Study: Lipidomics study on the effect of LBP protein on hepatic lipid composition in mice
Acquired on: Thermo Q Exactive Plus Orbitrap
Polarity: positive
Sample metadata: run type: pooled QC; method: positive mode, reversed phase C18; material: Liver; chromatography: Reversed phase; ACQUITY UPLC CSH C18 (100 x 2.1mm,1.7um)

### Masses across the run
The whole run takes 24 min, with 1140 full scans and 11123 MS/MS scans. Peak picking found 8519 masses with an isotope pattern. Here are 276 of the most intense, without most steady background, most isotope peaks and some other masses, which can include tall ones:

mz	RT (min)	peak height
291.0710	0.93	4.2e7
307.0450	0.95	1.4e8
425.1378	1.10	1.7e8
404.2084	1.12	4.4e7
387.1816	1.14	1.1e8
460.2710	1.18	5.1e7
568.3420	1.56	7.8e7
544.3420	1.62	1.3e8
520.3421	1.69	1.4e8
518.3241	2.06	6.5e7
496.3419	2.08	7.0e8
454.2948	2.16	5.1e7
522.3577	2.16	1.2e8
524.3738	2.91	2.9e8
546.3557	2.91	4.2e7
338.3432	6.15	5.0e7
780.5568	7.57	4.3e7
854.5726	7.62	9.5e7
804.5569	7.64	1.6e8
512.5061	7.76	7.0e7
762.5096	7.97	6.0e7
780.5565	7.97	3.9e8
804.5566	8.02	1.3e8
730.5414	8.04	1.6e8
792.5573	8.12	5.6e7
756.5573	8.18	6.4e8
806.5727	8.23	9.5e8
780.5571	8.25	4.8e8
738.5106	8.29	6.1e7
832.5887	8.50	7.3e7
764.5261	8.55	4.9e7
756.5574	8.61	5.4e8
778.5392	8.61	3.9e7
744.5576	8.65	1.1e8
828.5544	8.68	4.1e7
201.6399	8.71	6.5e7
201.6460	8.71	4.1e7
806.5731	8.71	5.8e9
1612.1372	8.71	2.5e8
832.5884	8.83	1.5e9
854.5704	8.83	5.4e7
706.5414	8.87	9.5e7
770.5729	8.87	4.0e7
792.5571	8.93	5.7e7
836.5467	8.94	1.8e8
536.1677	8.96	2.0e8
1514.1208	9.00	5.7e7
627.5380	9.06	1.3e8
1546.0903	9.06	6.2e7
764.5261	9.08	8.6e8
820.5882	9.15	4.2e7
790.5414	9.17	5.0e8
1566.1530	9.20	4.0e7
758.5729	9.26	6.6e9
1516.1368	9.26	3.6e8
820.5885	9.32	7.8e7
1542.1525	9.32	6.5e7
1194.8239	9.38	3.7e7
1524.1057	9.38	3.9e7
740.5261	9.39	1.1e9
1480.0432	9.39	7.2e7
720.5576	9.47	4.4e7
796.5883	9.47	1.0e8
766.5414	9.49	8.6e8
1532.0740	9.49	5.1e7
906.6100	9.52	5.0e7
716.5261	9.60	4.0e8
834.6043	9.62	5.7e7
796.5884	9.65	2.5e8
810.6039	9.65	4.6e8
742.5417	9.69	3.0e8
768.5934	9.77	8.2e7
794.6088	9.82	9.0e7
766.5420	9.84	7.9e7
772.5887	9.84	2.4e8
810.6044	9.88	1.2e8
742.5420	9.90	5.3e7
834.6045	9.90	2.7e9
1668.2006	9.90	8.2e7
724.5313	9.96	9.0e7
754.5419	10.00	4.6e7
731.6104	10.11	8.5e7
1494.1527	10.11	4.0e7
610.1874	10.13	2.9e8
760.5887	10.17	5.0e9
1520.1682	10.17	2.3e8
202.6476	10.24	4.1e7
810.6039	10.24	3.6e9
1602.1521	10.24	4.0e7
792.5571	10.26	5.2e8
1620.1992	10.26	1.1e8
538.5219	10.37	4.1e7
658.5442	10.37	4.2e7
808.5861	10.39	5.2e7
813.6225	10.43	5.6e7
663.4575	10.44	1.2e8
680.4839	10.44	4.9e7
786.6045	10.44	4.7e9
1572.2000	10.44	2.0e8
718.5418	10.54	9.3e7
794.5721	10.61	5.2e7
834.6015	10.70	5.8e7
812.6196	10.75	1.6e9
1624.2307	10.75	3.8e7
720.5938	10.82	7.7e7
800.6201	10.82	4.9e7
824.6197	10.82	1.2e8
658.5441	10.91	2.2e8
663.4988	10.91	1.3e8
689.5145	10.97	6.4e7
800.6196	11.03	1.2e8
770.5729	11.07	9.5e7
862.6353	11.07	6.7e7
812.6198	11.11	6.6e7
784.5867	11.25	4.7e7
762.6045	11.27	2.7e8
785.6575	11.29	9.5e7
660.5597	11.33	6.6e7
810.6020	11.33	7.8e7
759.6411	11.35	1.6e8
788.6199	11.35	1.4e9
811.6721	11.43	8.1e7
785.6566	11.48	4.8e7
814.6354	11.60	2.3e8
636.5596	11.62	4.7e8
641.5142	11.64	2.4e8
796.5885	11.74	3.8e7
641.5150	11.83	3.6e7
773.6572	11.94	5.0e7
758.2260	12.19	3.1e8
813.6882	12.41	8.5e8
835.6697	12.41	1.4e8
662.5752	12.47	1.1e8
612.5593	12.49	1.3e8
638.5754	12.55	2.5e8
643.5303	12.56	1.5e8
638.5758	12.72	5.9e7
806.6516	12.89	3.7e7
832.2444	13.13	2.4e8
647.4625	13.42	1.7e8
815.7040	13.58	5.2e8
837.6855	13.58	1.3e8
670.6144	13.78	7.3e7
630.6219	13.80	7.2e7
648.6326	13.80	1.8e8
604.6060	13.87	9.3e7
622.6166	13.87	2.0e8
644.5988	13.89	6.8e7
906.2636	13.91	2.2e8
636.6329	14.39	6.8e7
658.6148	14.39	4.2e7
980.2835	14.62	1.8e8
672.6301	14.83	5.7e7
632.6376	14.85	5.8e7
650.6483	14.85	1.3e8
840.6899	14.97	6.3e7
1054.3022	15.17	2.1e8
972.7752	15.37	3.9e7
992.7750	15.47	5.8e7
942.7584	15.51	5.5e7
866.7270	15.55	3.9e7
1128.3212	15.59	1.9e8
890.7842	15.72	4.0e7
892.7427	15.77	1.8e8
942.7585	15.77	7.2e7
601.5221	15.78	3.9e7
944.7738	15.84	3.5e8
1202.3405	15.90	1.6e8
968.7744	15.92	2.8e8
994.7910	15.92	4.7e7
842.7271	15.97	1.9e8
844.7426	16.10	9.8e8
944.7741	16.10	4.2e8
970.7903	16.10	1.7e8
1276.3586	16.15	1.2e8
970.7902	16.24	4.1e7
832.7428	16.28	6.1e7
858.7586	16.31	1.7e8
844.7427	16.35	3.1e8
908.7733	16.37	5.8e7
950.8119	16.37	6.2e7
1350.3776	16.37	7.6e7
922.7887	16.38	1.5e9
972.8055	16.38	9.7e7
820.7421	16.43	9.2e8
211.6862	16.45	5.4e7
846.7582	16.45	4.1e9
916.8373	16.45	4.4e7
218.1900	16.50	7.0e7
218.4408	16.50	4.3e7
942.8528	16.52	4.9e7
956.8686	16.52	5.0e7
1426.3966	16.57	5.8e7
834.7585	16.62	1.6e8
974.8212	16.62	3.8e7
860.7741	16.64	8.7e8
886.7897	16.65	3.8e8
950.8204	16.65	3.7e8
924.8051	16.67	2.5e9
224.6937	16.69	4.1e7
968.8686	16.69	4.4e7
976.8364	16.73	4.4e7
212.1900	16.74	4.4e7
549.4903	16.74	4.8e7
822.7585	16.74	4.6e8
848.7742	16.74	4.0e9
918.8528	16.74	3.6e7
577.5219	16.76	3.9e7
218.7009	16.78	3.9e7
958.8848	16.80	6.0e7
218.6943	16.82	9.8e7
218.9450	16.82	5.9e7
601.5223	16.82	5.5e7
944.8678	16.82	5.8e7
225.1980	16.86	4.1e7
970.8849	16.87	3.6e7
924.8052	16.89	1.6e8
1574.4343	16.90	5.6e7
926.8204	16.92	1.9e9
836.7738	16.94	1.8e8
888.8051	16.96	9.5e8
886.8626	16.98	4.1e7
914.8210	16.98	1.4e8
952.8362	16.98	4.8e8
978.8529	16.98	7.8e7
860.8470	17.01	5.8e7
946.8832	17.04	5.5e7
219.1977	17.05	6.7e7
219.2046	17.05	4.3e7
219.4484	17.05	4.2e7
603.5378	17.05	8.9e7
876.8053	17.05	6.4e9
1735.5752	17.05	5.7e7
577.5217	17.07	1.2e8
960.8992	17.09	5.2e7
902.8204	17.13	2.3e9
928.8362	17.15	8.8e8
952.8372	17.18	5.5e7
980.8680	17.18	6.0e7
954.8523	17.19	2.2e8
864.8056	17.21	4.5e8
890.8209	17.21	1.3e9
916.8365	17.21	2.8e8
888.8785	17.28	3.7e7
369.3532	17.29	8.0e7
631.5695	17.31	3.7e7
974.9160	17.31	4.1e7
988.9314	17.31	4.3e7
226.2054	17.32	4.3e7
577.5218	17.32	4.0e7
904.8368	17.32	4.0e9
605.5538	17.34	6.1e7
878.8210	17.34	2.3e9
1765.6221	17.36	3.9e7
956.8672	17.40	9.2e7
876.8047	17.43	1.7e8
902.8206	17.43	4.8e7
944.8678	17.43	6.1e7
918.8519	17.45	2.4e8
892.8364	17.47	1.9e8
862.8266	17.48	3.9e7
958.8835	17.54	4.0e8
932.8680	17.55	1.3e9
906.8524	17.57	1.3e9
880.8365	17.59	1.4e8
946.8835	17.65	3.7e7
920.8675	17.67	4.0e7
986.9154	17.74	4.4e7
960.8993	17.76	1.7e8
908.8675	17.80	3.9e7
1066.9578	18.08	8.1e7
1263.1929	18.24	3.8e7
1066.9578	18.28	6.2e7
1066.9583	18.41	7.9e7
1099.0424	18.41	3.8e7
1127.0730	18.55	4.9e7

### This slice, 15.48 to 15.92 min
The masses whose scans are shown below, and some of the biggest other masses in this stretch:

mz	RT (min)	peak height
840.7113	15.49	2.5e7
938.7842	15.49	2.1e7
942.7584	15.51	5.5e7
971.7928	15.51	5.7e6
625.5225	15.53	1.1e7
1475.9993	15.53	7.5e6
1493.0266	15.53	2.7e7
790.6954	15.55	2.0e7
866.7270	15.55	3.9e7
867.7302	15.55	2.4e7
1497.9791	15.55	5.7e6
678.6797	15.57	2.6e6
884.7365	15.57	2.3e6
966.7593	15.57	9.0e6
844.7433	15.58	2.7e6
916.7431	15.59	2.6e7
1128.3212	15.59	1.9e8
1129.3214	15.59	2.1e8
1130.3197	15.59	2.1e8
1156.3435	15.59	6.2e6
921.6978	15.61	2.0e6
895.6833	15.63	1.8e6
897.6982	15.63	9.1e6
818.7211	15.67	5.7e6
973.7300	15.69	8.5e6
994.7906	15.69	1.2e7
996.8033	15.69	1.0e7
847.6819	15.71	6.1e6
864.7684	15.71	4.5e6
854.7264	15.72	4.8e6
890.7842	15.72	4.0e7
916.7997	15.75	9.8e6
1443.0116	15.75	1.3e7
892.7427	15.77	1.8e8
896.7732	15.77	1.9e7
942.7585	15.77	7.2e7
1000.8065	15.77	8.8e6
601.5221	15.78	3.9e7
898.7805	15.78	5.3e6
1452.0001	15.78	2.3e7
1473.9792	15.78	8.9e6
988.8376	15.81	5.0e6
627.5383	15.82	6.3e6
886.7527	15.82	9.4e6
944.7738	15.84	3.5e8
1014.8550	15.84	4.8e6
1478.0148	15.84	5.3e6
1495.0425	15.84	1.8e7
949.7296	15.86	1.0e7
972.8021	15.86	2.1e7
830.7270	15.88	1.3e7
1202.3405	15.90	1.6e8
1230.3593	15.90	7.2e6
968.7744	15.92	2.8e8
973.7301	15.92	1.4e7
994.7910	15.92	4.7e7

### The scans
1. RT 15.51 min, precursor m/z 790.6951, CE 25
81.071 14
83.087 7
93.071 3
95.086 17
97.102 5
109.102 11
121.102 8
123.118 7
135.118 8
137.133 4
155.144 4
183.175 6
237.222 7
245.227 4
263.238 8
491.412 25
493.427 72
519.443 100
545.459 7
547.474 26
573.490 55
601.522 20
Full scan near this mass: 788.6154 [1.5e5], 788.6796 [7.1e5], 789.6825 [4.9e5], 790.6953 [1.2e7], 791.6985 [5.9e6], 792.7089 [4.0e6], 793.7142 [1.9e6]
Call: Level 3: TG 46:3 | C49H88O6 | [M+NH4]+. Sum composition; the individual chains are not resolved.
Fragment ions: 601.522 = C39H69O4+; 545.459 = C35H61O4+; 519.443 = C33H59O4+; 491.412 = C31H55O4+; 183.175 = C12H23O+; 137.133 = C10H17+; 135.118 = C10H15+; 123.118 = C9H15+; 121.102 = C9H13+; 109.102 = C8H13+; 97.102 = C7H13+; 95.086 = C7H11+; 83.087 = C6H11+; 81.071 = C6H9+

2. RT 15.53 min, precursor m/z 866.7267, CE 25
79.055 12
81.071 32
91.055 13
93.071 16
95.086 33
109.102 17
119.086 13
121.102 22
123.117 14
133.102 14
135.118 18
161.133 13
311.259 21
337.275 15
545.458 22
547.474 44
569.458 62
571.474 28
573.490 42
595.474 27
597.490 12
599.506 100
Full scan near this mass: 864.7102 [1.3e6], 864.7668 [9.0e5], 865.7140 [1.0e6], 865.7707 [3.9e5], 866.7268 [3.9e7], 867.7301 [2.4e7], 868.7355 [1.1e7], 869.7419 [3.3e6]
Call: triacylglycerol; TG 52:7; C55H92O6; [M+NH4]+. Only the total of carbons and double bonds is known.
Fragment ions: 599.506 = C39H67O4+; 161.133 = C12H17+; 135.118 = C10H15+; 133.102 = C10H13+; 123.117 = C9H15+; 121.102 = C9H13+; 119.086 = C9H11+; 109.102 = C8H13+; 95.086 = C7H11+; 93.071 = C7H9+; 91.055 = C7H7+; 81.071 = C6H9+; 79.055 = C6H7+

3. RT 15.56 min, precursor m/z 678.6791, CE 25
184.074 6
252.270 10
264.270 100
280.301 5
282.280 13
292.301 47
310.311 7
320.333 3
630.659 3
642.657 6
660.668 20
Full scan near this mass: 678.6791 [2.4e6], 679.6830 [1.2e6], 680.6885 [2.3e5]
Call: [M+H]+ of Cer 44:1;O2, C44H87NO3 (rule-based lipid annotation). Only the total of carbons and double bonds is known.
Fragment ions: 660.668 = C44H86NO2+

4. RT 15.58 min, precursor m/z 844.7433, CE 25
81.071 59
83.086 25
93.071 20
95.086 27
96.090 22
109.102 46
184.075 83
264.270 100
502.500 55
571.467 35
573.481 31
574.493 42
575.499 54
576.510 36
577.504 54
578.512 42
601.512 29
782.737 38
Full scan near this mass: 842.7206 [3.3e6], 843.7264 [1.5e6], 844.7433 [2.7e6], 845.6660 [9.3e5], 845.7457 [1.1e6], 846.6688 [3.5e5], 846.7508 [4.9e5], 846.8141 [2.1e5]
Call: Low-mass fragments fit 109.102 C8H13+, 95.086 C7H11+, 93.071 C7H9+, 83.086 C6H11+, 81.071 C6H9+.

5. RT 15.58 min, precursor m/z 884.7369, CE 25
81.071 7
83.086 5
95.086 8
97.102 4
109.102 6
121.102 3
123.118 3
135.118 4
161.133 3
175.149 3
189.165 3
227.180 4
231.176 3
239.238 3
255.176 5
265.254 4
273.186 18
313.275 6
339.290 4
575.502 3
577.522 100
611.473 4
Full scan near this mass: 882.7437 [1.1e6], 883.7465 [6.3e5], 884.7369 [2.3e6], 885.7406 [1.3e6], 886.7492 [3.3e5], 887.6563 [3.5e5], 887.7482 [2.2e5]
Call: Ion C55H98NO7+; neutral C55H94O7, RDBE 9; structure open.
Fragment ions: 577.522 = C37H69O4+; 265.254 = C18H33O+; 255.176 = C18H23O+; 109.102 = C8H13+; 97.102 = C7H13+; 95.086 = C7H11+; 83.086 = C6H11+; 81.071 = C6H9+

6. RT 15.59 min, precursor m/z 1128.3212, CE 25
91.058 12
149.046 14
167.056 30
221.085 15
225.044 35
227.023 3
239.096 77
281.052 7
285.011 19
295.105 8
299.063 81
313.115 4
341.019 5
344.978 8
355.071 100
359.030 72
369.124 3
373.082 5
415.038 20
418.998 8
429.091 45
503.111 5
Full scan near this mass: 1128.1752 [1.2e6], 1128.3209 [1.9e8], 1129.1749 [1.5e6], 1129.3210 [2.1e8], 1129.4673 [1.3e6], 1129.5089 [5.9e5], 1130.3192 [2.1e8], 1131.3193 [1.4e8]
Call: Likely siloxane background ion.

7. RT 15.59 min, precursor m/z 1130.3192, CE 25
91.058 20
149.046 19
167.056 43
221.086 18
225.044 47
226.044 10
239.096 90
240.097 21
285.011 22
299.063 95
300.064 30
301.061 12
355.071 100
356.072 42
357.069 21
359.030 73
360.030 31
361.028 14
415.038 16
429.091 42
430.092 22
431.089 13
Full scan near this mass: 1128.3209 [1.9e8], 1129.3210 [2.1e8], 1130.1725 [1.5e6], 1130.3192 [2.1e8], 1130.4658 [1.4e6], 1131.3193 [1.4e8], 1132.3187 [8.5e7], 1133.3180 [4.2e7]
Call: Likely siloxane background ion.

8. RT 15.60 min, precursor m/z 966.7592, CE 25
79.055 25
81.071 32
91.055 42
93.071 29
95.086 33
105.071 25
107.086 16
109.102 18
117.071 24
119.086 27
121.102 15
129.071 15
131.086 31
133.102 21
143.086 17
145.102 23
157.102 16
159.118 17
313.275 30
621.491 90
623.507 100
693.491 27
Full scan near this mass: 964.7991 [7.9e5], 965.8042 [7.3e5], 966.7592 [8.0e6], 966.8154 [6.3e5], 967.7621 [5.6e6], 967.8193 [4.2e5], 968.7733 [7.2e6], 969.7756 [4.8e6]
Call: Ion C63H100NO6+, likely [M+NH4]+ of C63H96O6; structure open. Class: Glycerolipids.
Fragment ions: 623.507 = C41H67O4+; 621.491 = C41H65O4+; 159.118 = C12H15+; 157.102 = C12H13+; 145.102 = C11H13+; 143.086 = C11H11+; 133.102 = C10H13+; 131.086 = C10H11+; 129.071 = C10H9+; 121.102 = C9H13+; 119.086 = C9H11+; 117.071 = C9H9+; 109.102 = C8H13+; 107.086 = C8H11+; 105.071 = C8H9+; 95.086 = C7H11+; 93.071 = C7H9+; 91.055 = C7H7+; 81.071 = C6H9+; 79.055 = C6H7+

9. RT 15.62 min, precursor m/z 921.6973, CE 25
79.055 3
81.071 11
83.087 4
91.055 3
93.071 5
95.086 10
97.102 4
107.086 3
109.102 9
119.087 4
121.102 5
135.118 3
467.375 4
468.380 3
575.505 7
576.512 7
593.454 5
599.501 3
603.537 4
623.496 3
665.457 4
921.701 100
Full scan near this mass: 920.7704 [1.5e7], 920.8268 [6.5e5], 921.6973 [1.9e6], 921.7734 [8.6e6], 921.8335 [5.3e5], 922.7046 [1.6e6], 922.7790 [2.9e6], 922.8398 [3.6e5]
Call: Low-mass fragments fit 135.118 C10H15+, 121.102 C9H13+, 119.087 C9H11+, 109.102 C8H13+, 107.086 C8H11+, 97.102 C7H13+, 95.086 C7H11+, 93.071 C7H9+, 91.055 C7H7+, 83.087 C6H11+, 81.071 C6H9+, 79.055 C6H7+. Possible markers: 91.055 (benzyl or tropylium). The spectrum may be mixed.

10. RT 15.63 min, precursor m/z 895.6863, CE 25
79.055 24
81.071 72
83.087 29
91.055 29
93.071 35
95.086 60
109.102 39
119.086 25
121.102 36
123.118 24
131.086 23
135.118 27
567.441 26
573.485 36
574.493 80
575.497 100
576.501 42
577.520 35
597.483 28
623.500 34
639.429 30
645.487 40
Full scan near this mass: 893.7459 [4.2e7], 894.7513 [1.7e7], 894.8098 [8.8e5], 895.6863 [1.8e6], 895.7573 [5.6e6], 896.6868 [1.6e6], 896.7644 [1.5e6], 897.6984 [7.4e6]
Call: Composition C57H92NaO6+; not identified further. This scan alone may not settle the call. The spectrum may be mixed.
Fragment ions: 577.520 = C35H70NaO4+; 567.441 = C35H60NaO4+; 135.118 = C10H15+; 131.086 = C10H11+; 123.118 = C9H15+; 121.102 = C9H13+; 119.086 = C9H11+; 109.102 = C8H13+; 95.086 = C7H11+; 93.071 = C7H9+; 91.055 = C7H7+; 83.087 = C6H11+; 81.071 = C6H9+; 79.055 = C6H7+

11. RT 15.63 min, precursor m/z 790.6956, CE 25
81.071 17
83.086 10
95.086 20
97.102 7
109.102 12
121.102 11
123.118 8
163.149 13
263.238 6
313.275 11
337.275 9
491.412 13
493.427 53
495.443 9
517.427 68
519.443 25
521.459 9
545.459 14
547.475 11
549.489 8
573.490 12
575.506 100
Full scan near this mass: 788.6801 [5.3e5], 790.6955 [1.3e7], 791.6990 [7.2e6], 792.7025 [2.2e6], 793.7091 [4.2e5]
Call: [M+NH4]+ of TG 46:3, C49H88O6 (rule-based lipid annotation). Sum composition; the individual chains are not resolved.
Fragment ions: 547.475 = C35H63O4+; 545.459 = C35H61O4+; 519.443 = C33H59O4+; 517.427 = C33H57O4+; 495.443 = C31H59O4+; 493.427 = C31H57O4+; 491.412 = C31H55O4+; 163.149 = C12H19+; 123.118 = C9H15+; 121.102 = C9H13+; 109.102 = C8H13+; 97.102 = C7H13+; 95.086 = C7H11+; 83.086 = C6H11+; 81.071 = C6H9+

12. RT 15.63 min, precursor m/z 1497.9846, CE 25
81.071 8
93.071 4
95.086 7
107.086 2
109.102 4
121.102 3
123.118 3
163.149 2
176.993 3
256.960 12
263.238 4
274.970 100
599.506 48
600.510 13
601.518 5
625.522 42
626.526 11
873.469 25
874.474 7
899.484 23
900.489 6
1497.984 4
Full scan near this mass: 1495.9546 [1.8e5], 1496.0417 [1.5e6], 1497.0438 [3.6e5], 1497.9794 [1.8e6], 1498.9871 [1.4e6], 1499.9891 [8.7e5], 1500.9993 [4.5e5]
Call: Ion C83H144NaO17P2+, likely [M+Na]+ of C83H144O17P2; structure open. Some main peaks are unassigned, so the spectrum may be mixed.

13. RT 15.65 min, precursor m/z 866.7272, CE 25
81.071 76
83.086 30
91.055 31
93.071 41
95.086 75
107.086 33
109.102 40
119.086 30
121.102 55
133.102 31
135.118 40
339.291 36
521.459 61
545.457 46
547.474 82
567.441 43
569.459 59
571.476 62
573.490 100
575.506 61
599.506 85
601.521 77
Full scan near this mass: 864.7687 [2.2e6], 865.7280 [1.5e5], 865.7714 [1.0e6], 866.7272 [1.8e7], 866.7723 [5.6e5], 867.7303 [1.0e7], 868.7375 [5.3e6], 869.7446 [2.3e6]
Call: Level 3: TG 52:7 | C55H92O6 | [M+NH4]+.
Fragment ions: 599.506 = C39H67O4+; 575.506 = C37H67O4+; 571.476 = C37H63O4+; 569.459 = C37H61O4+; 135.118 = C10H15+; 133.102 = C10H13+; 121.102 = C9H13+; 119.086 = C9H11+; 109.102 = C8H13+; 107.086 = C8H11+; 95.086 = C7H11+; 93.071 = C7H9+; 91.055 = C7H7+; 83.086 = C6H11+; 81.071 = C6H9+

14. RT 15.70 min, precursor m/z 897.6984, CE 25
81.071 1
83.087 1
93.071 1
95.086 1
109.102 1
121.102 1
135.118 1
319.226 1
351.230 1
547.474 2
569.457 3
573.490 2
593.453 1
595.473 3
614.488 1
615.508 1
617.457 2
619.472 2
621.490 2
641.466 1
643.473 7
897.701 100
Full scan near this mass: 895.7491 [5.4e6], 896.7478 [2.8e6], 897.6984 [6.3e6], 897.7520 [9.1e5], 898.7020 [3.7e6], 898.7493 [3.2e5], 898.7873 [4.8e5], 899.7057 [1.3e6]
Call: Ion C57H94NaO6+, likely [M+Na]+ of C57H94O6; structure open. Class: Glycerolipids. This scan alone may not settle the call.
Fragment ions: 897.701 = C57H94NaO6+ (precursor); 643.473 = C41H64NaO4+; 621.490 = C39H66NaO4+; 617.457 = C39H62NaO4+; 595.473 = C37H64NaO4+; 569.457 = C35H62NaO4+; 547.474 = C33H64NaO4+; 135.118 = C10H15+; 121.102 = C9H13+; 109.102 = C8H13+; 95.086 = C7H11+; 93.071 = C7H9+; 83.087 = C6H11+; 81.071 = C6H9+

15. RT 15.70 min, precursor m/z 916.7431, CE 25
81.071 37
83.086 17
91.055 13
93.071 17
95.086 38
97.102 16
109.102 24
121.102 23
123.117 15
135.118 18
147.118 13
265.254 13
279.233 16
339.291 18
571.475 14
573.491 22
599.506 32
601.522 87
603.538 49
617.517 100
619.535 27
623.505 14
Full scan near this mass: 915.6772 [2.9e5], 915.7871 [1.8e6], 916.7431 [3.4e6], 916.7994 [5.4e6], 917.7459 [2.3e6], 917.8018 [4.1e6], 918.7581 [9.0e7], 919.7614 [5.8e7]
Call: Tentative composition C59H98NO6+. The spectrum may be mixed.
Fragment ions: 619.535 = C39H71O5+; 617.517 = C39H69O5+; 603.538 = C39H71O4+; 601.522 = C39H69O4+; 599.506 = C39H67O4+; 573.491 = C37H65O4+; 571.475 = C37H63O4+; 339.291 = C21H39O3+; 147.118 = C11H15+; 135.118 = C10H15+; 123.117 = C9H15+; 121.102 = C9H13+; 109.102 = C8H13+; 97.102 = C7H13+; 95.086 = C7H11+; 93.071 = C7H9+; 91.055 = C7H7+; 83.086 = C6H11+; 81.071 = C6H9+

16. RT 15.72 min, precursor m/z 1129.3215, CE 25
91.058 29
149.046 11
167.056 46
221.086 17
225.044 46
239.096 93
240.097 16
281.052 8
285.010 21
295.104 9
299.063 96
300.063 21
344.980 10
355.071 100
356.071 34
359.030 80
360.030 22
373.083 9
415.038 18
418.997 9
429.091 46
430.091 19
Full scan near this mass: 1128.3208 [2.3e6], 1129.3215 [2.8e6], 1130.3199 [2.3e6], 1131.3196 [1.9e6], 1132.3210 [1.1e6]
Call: Likely siloxane background ion.

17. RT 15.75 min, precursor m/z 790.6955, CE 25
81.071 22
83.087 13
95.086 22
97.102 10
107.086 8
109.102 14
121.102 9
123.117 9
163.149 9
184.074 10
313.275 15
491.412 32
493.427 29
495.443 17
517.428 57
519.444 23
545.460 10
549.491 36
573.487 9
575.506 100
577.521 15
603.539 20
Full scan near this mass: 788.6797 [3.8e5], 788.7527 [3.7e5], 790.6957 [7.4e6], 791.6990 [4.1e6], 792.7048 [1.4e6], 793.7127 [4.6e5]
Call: [M+NH4]+ of TG 46:3, C49H88O6 (rule-based lipid annotation).
Fragment ions: 603.539 = C39H71O4+; 549.491 = C35H65O4+; 545.460 = C35H61O4+; 519.444 = C33H59O4+; 517.428 = C33H57O4+; 491.412 = C31H55O4+; 163.149 = C12H19+; 123.117 = C9H15+; 121.102 = C9H13+; 109.102 = C8H13+; 107.086 = C8H11+; 97.102 = C7H13+; 95.086 = C7H11+; 83.087 = C6H11+; 81.071 = C6H9+

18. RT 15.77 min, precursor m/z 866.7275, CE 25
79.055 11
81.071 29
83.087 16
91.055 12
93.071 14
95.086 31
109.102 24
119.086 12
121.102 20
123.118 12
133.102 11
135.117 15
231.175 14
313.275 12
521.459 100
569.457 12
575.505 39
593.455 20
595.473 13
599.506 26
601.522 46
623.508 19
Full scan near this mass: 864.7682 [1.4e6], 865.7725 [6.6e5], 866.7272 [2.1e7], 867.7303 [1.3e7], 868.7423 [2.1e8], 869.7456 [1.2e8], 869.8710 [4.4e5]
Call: [M+NH4]+ of TG 52:7, C55H92O6 (rule-based lipid annotation). Only the total of carbons and double bonds is known.
Fragment ions: 623.508 = C41H67O4+; 601.522 = C39H69O4+; 521.459 = C33H61O4+; 231.175 = C16H23O+; 135.117 = C10H15+; 133.102 = C10H13+; 123.118 = C9H15+; 121.102 = C9H13+; 119.086 = C9H11+; 109.102 = C8H13+; 95.086 = C7H11+; 93.071 = C7H9+; 91.055 = C7H7+; 83.087 = C6H11+; 81.071 = C6H9+; 79.055 = C6H7+

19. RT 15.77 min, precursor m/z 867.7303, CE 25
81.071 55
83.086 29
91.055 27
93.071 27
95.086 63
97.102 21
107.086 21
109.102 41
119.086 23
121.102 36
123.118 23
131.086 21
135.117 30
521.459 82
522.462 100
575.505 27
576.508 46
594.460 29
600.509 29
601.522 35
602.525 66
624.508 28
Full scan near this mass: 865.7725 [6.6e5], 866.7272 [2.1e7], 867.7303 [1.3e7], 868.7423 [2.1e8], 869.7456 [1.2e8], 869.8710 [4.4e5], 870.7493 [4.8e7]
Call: Composition C55H96NO6+; not identified further. Class: Glycerolipids. The selected precursor is its M+1 isotope peak.

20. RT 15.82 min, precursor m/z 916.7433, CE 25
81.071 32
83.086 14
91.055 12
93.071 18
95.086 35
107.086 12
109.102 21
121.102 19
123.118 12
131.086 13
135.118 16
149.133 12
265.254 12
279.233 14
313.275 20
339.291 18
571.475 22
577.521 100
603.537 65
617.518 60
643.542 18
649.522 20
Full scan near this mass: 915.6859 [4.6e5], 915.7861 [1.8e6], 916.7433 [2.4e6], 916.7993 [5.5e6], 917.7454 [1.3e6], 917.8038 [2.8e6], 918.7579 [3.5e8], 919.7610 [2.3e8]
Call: Tentative composition C59H98NO6+. The spectrum may be mixed.
Fragment ions: 617.518 = C39H69O5+; 571.475 = C37H63O4+; 339.291 = C21H39O3+; 149.133 = C11H17+; 135.118 = C10H15+; 131.086 = C10H11+; 123.118 = C9H15+; 121.102 = C9H13+; 109.102 = C8H13+; 107.086 = C8H11+; 95.086 = C7H11+; 93.071 = C7H9+; 91.055 = C7H7+; 83.086 = C6H11+; 81.071 = C6H9+

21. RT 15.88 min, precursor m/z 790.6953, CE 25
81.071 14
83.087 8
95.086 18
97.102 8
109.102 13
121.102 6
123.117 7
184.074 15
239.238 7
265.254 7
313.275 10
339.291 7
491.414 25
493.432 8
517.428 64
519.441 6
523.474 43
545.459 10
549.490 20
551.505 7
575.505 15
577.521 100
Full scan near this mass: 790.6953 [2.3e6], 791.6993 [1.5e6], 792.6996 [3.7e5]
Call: [M+NH4]+ of TG 46:3, C49H88O6 (rule-based lipid annotation).
Fragment ions: 549.490 = C35H65O4+; 523.474 = C33H63O4+; 517.428 = C33H57O4+; 491.414 = C31H55O4+; 339.291 = C21H39O3+; 313.275 = C19H37O3+; 239.238 = C16H31O+; 123.117 = C9H15+; 121.102 = C9H13+; 109.102 = C8H13+; 97.102 = C7H13+; 95.086 = C7H11+; 83.087 = C6H11+; 81.071 = C6H9+

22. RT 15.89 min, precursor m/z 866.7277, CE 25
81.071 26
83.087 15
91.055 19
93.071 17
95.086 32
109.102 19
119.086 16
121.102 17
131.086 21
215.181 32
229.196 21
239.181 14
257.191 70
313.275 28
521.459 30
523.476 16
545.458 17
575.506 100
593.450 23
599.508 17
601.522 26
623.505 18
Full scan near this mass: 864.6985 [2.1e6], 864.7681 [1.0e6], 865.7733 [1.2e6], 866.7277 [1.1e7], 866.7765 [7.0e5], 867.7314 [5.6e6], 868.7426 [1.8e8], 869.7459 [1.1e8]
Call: Composition C55H96NO6+; not identified further.
Fragment ions: 601.522 = C39H69O4+; 599.508 = C39H67O4+; 593.450 = C38H59NO4+•; 575.506 = C37H67O4+; 523.476 = C33H63O4+; 521.459 = C33H61O4+; 257.191 = C18H25O+; 239.181 = C18H23+; 229.196 = C17H25+; 215.181 = C16H23+; 131.086 = C10H11+; 121.102 = C9H13+; 119.086 = C9H11+; 109.102 = C8H13+; 95.086 = C7H11+; 93.071 = C7H9+; 91.055 = C7H7+; 83.087 = C6H11+; 81.071 = C6H9+

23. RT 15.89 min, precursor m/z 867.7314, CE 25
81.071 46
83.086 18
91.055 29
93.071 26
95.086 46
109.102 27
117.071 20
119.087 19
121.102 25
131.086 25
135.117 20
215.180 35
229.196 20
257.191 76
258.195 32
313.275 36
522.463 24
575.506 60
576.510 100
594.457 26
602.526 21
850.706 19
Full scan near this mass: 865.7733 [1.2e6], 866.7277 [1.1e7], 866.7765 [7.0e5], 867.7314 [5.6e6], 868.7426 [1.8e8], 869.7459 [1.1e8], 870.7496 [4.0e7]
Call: Composition C55H96NO6+; not identified further. Class: Glycerolipids. The selected precursor is its M+1 isotope peak.

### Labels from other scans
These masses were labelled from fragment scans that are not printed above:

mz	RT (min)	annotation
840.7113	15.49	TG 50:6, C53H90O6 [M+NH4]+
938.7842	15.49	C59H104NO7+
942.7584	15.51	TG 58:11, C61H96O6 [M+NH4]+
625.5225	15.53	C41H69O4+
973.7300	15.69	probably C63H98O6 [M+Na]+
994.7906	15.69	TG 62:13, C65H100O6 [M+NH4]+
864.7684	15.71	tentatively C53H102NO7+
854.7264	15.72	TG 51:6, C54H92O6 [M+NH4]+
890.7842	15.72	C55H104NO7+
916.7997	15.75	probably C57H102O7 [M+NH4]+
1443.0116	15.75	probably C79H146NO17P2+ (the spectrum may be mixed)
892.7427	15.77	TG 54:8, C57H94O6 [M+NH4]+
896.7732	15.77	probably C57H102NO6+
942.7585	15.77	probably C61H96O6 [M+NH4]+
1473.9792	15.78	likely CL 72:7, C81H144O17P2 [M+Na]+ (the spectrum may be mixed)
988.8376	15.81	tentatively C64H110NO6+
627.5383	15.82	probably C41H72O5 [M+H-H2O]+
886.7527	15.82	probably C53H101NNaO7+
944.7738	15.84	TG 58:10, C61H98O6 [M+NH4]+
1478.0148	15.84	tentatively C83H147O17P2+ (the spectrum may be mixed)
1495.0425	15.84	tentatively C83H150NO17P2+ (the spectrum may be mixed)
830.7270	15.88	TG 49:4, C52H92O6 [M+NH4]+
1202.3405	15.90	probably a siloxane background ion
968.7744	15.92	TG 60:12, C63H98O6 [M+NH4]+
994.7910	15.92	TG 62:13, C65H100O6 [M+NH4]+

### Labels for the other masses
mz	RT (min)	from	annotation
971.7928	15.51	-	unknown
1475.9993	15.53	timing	probably [M+H]+ of the molecule that gives 1497.9791 (C83H144O17P2)
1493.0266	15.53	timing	probably [M+NH4]+ of the molecule that gives 1497.9791 (C83H144O17P2)
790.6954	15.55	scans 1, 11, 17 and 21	TG 46:3, C49H88O6 [M+NH4]+
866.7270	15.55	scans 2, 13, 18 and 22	TG 52:7, C55H92O6 [M+NH4]+
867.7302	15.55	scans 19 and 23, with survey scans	probably an isotope peak of 866.7270
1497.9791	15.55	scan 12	probably C83H144O17P2 [M+Na]+ (the spectrum may be mixed)
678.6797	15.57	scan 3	Cer 44:1;O2, C44H87NO3 [M+H]+
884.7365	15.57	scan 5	C55H98NO7+
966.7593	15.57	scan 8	probably C63H96O6 [M+NH4]+
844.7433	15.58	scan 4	unknown
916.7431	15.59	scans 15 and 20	tentatively C59H98NO6+ (the spectrum may be mixed)
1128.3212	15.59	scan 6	probably a siloxane background ion
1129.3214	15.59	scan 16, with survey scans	probably an isotope peak of 1128.3212
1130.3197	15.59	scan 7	probably a siloxane background ion
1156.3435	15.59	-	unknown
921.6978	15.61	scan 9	unknown
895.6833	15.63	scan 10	probably C57H92NaO6+ (the spectrum may be mixed)
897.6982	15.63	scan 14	probably C57H94O6 [M+Na]+
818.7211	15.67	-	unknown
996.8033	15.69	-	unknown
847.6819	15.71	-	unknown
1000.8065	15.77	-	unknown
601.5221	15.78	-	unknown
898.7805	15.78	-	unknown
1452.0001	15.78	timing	probably [M+H]+ of the molecule that gives 1473.9792 (likely CL 72:7)
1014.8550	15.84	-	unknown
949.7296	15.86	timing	probably [M+Na]+ of the molecule that gives 944.7738 (TG 58:10)
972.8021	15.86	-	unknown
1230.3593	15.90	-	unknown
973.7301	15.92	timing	probably [M+Na]+ of the molecule that gives 968.7744 (TG 60:12)

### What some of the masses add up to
- At 15.55 min, 3 masses probably come from one molecule, C83H144O17P2: 1497.9791 [M+Na]+, 1475.9993 [M+H]+ and 1493.0266 [M+NH4]+.
- At 15.78 min, 2 masses probably come from one molecule, likely CL 72:7 (C81H144O17P2): 1473.9792 [M+Na]+ and 1452.0001 [M+H]+.
- At 15.84 min, 2 masses probably come from one molecule, TG 58:10 (C61H98O6): 944.7738 [M+NH4]+ and 949.7296 [M+Na]+.
- At 15.92 min, 2 masses probably come from one molecule, TG 60:12 (C63H98O6): 968.7744 [M+NH4]+ and 973.7301 [M+Na]+.